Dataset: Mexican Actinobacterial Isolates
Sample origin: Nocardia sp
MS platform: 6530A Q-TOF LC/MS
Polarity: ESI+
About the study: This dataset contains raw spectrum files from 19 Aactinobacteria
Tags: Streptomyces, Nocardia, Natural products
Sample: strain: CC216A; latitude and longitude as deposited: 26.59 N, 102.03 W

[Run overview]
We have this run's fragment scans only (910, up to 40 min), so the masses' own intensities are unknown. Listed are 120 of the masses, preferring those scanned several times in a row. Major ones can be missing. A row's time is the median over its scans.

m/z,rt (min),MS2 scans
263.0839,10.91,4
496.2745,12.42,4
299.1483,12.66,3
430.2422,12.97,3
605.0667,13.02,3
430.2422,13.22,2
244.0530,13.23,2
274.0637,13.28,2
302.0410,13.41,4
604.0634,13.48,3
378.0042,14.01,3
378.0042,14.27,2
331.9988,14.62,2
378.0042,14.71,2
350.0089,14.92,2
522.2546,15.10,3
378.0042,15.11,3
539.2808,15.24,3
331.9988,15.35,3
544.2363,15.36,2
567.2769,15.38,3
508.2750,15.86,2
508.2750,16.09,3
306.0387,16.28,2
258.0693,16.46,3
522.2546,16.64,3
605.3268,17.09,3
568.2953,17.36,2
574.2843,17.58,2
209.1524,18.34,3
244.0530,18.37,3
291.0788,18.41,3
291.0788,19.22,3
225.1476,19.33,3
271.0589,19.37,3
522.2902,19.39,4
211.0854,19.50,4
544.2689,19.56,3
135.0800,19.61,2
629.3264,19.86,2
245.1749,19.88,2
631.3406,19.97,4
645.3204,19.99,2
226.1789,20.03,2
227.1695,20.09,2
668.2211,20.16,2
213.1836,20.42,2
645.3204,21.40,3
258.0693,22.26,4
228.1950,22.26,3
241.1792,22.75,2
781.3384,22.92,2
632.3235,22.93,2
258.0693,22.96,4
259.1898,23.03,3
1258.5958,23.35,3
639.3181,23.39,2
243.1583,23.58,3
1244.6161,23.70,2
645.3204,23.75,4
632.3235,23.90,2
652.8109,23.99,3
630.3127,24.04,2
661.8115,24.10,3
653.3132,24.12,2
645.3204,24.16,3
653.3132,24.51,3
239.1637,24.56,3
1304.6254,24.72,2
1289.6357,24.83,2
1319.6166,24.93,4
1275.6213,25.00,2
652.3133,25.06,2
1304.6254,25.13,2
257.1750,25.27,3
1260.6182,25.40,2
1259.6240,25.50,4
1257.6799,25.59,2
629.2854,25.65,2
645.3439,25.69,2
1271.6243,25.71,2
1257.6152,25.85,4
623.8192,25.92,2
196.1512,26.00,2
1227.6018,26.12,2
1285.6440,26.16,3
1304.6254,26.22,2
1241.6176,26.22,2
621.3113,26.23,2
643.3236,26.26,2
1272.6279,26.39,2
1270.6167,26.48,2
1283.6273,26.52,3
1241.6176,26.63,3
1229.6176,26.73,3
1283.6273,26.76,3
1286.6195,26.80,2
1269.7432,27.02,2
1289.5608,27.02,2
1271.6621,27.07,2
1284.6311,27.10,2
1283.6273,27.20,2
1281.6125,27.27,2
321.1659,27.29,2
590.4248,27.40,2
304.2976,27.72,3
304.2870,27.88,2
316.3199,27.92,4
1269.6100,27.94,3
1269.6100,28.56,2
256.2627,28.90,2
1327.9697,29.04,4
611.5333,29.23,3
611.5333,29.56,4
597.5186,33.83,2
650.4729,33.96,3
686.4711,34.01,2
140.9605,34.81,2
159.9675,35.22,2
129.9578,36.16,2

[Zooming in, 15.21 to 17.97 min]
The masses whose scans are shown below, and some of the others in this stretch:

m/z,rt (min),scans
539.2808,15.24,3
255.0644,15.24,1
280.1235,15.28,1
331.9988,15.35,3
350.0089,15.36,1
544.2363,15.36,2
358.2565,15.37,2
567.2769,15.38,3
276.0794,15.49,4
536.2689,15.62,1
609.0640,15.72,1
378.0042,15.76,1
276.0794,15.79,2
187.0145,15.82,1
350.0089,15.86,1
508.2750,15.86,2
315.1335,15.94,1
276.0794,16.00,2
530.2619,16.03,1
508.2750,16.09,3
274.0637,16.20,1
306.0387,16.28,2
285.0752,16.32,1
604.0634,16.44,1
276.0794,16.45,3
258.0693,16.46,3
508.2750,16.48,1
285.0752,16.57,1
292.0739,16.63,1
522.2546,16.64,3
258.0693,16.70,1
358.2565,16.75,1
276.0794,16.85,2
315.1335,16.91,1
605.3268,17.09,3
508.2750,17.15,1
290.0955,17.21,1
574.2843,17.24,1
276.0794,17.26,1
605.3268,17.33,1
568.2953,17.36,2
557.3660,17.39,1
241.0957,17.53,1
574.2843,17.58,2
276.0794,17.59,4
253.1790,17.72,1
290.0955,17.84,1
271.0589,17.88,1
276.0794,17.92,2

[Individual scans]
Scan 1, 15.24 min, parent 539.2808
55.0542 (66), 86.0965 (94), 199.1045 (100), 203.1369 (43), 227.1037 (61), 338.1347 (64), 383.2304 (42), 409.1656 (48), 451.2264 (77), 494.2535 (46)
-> Precursor loses CH3NO to 494.2535. Fragments with one fitting formula: 86.0965 C5H12N+, 55.0542 C4H7+. Possible markers: 86.0965 (leucine or isoleucine immonium).

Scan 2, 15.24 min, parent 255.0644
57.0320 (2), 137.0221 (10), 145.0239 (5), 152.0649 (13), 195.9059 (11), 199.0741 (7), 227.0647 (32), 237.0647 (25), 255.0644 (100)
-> C15H11O4+; most likely C15H10O4 as [M+H]+. No structure assigned.

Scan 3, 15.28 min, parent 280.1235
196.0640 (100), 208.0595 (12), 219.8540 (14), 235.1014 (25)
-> C12H18N5OS+; most likely C12H17N5OS as [M+H]+. No structure assigned. This scan alone may not settle the call. Estimated probability 0.75.
Possible structures for C12H17N5OS [M+H]+ (probability):
0.14 CSc1nc(NCC=C(C)CO)c2c(ncn2C)n1
0.04 CSc1nc(NCC=C(C)CO)c2ncn(C)c2n1 (in silico)
0.03 CSc1nc(N(C)CC=C(C)CO)c2[nH]cnc2n1 (in silico)
0.79 not listed
Annotated peaks:
m/z 235.1014 C11H15N4S+ loss of CH3NO
m/z 196.0640 C7H10N5S+ loss of C5H8O

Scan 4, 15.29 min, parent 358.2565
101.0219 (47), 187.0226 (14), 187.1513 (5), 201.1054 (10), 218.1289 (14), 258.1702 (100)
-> Best ion formula, uncertain: C19H36NO5+. This scan alone may not settle the call. Estimated probability 0.58.
Possible structures for C19H35NO5 [M+H]+ (probability):
0.25 CCC(CC)(C(=O)OC)C(=O)OCCN1C(C)(C)CC(O)CC1(C)C
0.75 not listed
Annotated peaks:
m/z 258.1702 C13H24NO4+
m/z 101.0219 C4H5O3+

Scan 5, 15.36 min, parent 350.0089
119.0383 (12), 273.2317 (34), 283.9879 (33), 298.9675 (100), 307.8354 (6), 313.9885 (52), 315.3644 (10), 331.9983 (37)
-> Precursor loses H2O to 331.9983, 2 H2O to 313.9885. Tentative formulas, best first: C15H10Cl2N3O3+ 0.24.

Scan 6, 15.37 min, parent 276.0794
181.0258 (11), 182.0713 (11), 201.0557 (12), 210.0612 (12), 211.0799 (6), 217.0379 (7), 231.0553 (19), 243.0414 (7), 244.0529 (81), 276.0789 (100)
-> Level 3: C13H13N3O2S | [M+H]+ | Collismycin A or isomer | COc1cc(-c2ccccn2)nc(C=NO)c1SC.
Annotated peaks:
m/z 276.0789 C13H14N3O2S+ precursor
m/z 244.0529 C12H10N3OS+ loss of CH4O
m/z 182.0713 C11H8N3+ loss of C2H6O2S

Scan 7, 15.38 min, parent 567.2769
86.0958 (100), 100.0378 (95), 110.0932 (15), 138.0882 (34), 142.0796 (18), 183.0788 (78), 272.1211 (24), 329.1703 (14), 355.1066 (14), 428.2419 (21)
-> Fragments with one fitting formula: 86.0958 C5H12N+. Possible markers: 86.0958 (leucine or isoleucine immonium).

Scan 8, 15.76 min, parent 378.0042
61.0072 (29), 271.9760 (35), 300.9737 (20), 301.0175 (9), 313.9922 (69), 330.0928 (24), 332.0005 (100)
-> Precursor loses CH2O2 to 332.0005. Tentative formulas, best first: C14H8N3O8S+ 0.42.

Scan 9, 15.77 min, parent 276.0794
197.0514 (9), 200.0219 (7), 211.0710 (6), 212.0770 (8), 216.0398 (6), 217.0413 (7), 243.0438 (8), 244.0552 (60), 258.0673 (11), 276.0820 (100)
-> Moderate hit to Collismycin A, COc1cc(-c2ccccn2)nc(C=NO)c1SC; C13H13N3O2S as [M+H]+. The formula is firmer than the structure. Belongs to Organoheterocyclic compounds > Pyridines and derivatives.
Annotated peaks:
m/z 276.0820 C13H14N3O2S+ precursor
m/z 258.0673 C13H12N3OS+ loss of H2O
m/z 244.0552 C12H10N3OS+ loss of CH4O
m/z 217.0413 C11H9N2OS+ loss of C2H5NO

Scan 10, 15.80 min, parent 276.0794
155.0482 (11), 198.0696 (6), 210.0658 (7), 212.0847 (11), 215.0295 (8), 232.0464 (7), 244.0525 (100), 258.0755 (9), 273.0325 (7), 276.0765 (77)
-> Tentative: Collismycin A (C13H13N3O2S, [M+H]+), c1cccnc1-c1cc(OC)c(SC)c(C=NO)n1, or a close isomer.
Annotated peaks:
m/z 276.0765 C13H14N3O2S+ precursor
m/z 244.0525 C12H10N3OS+ loss of CH4O
m/z 215.0295 C11H7N2OS+ loss of C2H7NO
m/z 210.0658 C12H8N3O+

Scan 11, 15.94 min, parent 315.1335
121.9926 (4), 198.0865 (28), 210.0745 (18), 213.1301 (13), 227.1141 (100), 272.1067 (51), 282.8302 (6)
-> Best ion formula, uncertain: C17H19N2O4+. This scan alone may not settle the call.

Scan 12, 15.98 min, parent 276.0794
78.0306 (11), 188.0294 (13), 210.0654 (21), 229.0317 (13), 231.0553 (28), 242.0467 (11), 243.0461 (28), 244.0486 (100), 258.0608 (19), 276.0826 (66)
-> Best ion formula, uncertain: C13H14N3O2S+. Some main peaks are unassigned, so the spectrum may be mixed.

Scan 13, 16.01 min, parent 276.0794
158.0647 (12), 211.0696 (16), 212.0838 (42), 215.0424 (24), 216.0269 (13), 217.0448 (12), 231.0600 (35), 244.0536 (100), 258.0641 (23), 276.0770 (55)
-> Tentative: Collismycin A (C13H13N3O2S, [M+H]+), O(C)c1cc(-c2ccccn2)nc(C=NO)c1SC, or a close isomer.
Annotated peaks:
m/z 276.0770 C13H14N3O2S+ precursor
m/z 244.0536 C12H10N3OS+ loss of CH4O
m/z 231.0600 C12H11N2OS+ loss of CH3NO
m/z 217.0448 C11H9N2OS+ loss of C2H5NO

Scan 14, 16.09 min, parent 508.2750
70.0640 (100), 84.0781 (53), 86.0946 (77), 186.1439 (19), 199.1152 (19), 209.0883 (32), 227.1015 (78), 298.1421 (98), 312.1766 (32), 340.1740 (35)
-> Fragments with one fitting formula: 86.0946 C5H12N+, 70.0640 C4H8N+. Possible markers: 86.0946 (leucine or isoleucine immonium), 70.0640 (proline immonium).

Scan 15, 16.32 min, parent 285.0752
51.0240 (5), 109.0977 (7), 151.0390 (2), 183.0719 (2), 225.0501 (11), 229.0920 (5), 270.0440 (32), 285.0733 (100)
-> Best ion formula, uncertain: C16H13O5+. This scan alone may not settle the call.

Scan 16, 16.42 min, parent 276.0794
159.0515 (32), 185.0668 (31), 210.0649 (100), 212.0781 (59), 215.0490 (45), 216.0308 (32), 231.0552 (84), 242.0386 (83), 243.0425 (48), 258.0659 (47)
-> Best ion formula, uncertain: C13H14N3O2S+. This scan alone may not settle the call. Some main peaks are unassigned, so the spectrum may be mixed.

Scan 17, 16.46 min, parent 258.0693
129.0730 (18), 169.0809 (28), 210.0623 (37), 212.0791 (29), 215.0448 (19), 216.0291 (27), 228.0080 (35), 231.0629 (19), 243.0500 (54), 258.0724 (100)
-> Best ion formula, uncertain: C13H12N3OS+. This scan alone may not settle the call. Some main peaks are unassigned, so the spectrum may be mixed.

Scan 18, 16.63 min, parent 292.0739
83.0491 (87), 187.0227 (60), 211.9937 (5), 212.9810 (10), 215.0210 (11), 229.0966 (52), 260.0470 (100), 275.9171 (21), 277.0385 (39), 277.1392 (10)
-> [M+H]+ of C13H13N3O3S; best candidate, uncertain: Pyrisulfoxin A, COc1cc(-c2ccccn2)nc(C=NO)c1[S+](C)[O-]. This scan alone may not settle the call. Estimated probability 0.54.
Possible structures for C13H13N3O3S [M+H]+ (probability):
0.54 Pyrisulfoxin A, COc1cc(-c2ccccn2)nc(C=NO)c1[S+](C)[O-]
0.04 COSc1c(OC)cc(-c2ccccn2)nc1C=NO
0.42 not listed
Annotated peaks:
m/z 260.0470 C12H10N3O2S+ loss of CH4O
m/z 229.0966 C13H13N2O2+ loss of HNOS
m/z 187.0227 C11H7OS+
m/z 83.0491 C5H7O+

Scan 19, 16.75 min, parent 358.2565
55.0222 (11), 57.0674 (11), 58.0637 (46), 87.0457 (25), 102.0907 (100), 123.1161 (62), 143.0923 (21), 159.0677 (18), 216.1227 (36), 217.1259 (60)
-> Fragments with one fitting formula: 87.0457 C4H7O2+, 58.0637 C3H8N+.

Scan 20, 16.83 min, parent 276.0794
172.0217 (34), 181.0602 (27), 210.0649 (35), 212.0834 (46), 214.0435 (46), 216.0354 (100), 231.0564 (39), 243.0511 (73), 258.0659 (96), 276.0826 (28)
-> Ion formula C13H14N3O2S+; adduct and structure open. This scan alone may not settle the call.

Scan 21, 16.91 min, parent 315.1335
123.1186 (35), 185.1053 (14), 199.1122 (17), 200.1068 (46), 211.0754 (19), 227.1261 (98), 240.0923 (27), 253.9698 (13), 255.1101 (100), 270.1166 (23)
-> Tentatively DMCM, CCc1c(C(=O)OC)ncc2[nH]c3cc(OC)c(OC)cc3c12 or a related isomer (C17H18N2O4, [M+H]+). Estimated probability 0.63.
Possible structures for C17H18N2O4 [M+H]+ (probability):
0.36 DMCM, CCc1c(C(=O)OC)ncc2[nH]c3cc(OC)c(OC)cc3c12
0.64 not listed
Annotated peaks:
m/z 255.1101 C15H15N2O2+ loss of C2H4O2
m/z 211.0754 C14H11O2+
m/z 200.1068 C13H14NO+
m/z 199.1122 C14H15O+
m/z 185.1053 C12H13N2+

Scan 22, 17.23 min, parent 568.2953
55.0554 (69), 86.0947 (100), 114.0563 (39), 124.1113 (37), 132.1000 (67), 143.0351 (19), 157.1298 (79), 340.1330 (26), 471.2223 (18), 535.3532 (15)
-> Fragments with one fitting formula: 114.0563 C5H8NO2+, 86.0947 C5H12N+, 55.0554 C4H7+. Possible markers: 86.0947 (leucine or isoleucine immonium).

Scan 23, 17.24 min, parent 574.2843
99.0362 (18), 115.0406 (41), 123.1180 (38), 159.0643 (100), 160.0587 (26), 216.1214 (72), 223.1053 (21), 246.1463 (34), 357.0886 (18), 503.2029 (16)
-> Best ion formula, uncertain: C27H44NO12+. This scan alone may not settle the call. Estimated probability 0.75.
Annotated peaks:
m/z 216.1214 C10H18NO4+
m/z 160.0587 C6H10NO4+
m/z 159.0643 C7H11O4+
m/z 123.1180 C9H15+
m/z 115.0406 C5H7O3+

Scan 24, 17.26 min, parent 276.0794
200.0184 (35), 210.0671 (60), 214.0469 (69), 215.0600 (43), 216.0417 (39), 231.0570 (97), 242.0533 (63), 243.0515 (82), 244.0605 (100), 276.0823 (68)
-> Best ion formula, uncertain: C13H14N3O2S+. This scan alone may not settle the call. Some main peaks are unassigned, so the spectrum may be mixed.

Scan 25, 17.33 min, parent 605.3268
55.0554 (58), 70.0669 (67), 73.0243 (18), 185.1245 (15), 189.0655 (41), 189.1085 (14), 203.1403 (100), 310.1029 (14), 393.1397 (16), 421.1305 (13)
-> Fragments with one fitting formula: 70.0669 C4H8N+, 55.0554 C4H7+. Possible markers: 70.0669 (proline immonium).

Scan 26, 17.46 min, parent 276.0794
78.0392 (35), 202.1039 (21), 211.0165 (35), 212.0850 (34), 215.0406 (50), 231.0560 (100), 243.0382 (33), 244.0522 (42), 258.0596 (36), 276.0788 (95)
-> Ion formula C13H14N3O2S+; adduct and structure open. This scan alone may not settle the call.

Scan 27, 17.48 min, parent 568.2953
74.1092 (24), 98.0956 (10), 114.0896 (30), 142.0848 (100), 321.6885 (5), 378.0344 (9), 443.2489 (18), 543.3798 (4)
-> Fragments with one fitting formula: 98.0956 C6H12N+. Tentative formulas, best first: C25H46NO13+ 0.16.

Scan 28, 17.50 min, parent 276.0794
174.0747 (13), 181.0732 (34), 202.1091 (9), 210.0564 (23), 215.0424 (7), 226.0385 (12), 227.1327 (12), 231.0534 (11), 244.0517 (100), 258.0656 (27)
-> [M+H]+ of C13H13N3O2S, probably Collismycin A, COc1cc(-c2ccccn2)nc(C=NO)c1SC. Estimated probability 0.81.
Possible structures for C13H13N3O2S [M+H]+ (probability):
0.81 Collismycin A, COc1cc(-c2ccccn2)nc(C=NO)c1SC
0.19 not listed
Annotated peaks:
m/z 244.0517 C12H10N3OS+ loss of CH4O

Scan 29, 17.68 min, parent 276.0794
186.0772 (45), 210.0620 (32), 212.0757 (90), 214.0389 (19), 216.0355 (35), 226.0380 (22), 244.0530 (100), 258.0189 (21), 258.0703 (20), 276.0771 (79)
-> [M+H]+ of C13H13N3O2S, probably Collismycin A, COc1cc(-c2ccccn2)nc(C=NO)c1SC. Estimated probability 0.81.
Possible structures for C13H13N3O2S [M+H]+ (probability):
0.81 Collismycin A, COc1cc(-c2ccccn2)nc(C=NO)c1SC
0.19 not listed
Annotated peaks:
m/z 276.0771 C13H14N3O2S+ precursor
m/z 258.0703 C13H12N3OS+ loss of H2O
m/z 244.0530 C12H10N3OS+ loss of CH4O

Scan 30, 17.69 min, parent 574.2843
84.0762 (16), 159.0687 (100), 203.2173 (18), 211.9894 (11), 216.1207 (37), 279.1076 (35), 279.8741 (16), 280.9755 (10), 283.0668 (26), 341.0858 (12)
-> Best ion formula, uncertain: C27H44NO12+. This scan alone may not settle the call. Estimated probability 0.74.
Annotated peaks:
m/z 341.0858 C15H17O9+
m/z 283.0668 C9H15O10+
m/z 280.9755 C7H5O12+
m/z 279.1076 C11H19O8+
m/z 216.1207 C10H18NO4+

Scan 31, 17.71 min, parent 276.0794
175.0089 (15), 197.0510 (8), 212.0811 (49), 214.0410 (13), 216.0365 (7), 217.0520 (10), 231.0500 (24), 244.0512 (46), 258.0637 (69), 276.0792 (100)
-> Best ion formula, uncertain: C13H14N3O2S+. Estimated probability 0.64.
Annotated peaks:
m/z 276.0792 C13H14N3O2S+ precursor
m/z 244.0512 C12H10N3OS+ loss of CH4O
m/z 214.0410 C11H8N3S+ loss of C2H6O2
m/z 212.0811 C12H10N3O+ loss of CH4OS

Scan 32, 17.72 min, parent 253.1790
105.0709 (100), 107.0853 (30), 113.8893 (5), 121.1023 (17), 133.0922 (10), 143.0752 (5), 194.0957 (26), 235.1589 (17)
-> Best ion formula, uncertain: C15H25O3+. Estimated probability 0.68.
Annotated peaks:
m/z 121.1023 C9H13+
m/z 107.0853 C8H11+
m/z 105.0709 C8H9+

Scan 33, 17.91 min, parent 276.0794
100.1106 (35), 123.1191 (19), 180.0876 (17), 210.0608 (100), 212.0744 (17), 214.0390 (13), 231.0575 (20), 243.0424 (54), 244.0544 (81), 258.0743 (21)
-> Best ion formula, uncertain: C13H14N3O2S+.

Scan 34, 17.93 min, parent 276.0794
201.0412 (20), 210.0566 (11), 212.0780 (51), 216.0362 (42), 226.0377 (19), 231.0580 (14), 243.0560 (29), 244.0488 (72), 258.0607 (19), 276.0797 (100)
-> Best ion formula, uncertain: C13H14N3O2S+. Some main peaks are unassigned, so the spectrum may be mixed.

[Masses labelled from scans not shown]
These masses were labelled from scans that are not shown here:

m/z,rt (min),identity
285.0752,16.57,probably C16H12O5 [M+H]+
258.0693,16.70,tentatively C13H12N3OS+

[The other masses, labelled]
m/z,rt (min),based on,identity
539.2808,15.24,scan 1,unknown
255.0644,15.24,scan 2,probably C15H10O4 [M+H]+
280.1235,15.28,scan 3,probably C12H17N5OS [M+H]+
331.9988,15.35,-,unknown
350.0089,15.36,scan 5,unknown
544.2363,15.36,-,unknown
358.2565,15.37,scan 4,tentatively C19H36NO5+
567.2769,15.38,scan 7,unknown
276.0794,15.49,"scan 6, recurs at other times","tentatively Collismycin A or an isomer, C13H13N3O2S [M+H]+ (perhaps background, or a peak's tail)"
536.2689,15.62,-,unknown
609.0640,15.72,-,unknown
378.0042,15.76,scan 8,unknown
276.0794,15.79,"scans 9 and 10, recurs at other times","tentatively Collismycin A or an isomer, C13H13N3O2S [M+H]+ (perhaps background, or a peak's tail)"
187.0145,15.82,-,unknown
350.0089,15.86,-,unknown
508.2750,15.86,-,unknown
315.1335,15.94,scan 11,tentatively C17H19N2O4+
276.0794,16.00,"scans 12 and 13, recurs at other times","tentatively Collismycin A or an isomer, C13H13N3O2S [M+H]+ (perhaps background, or a peak's tail)"
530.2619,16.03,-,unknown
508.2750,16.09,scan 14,unknown
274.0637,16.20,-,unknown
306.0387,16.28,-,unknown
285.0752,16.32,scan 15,tentatively C16H13O5+
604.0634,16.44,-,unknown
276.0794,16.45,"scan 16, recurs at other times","tentatively C13H14N3O2S+ (the spectrum may be mixed) (perhaps background, or a peak's tail)"
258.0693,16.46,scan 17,tentatively C13H12N3OS+ (the spectrum may be mixed)
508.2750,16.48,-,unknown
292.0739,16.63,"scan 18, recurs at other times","tentatively Pyrisulfoxin A, C13H13N3O3S [M+H]+ (perhaps background, or a peak's tail)"
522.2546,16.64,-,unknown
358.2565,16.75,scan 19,unknown
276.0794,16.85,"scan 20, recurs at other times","probably C13H14N3O2S+ (perhaps background, or a peak's tail)"
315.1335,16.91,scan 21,"tentatively DMCM or an isomer, C17H18N2O4 [M+H]+"
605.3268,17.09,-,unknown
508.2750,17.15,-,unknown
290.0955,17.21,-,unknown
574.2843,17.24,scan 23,tentatively C27H44NO12+
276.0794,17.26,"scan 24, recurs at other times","tentatively C13H14N3O2S+ (the spectrum may be mixed) (perhaps background, or a peak's tail)"
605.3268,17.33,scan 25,unknown
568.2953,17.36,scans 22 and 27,unknown
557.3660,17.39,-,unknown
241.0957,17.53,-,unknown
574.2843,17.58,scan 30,tentatively C27H44NO12+
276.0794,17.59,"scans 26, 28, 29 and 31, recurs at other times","likely Collismycin A, C13H13N3O2S [M+H]+ (perhaps background, or a peak's tail)"
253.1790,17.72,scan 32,tentatively C15H25O3+
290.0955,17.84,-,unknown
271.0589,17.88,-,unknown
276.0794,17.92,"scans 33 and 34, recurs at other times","tentatively C13H14N3O2S+ (perhaps background, or a peak's tail)"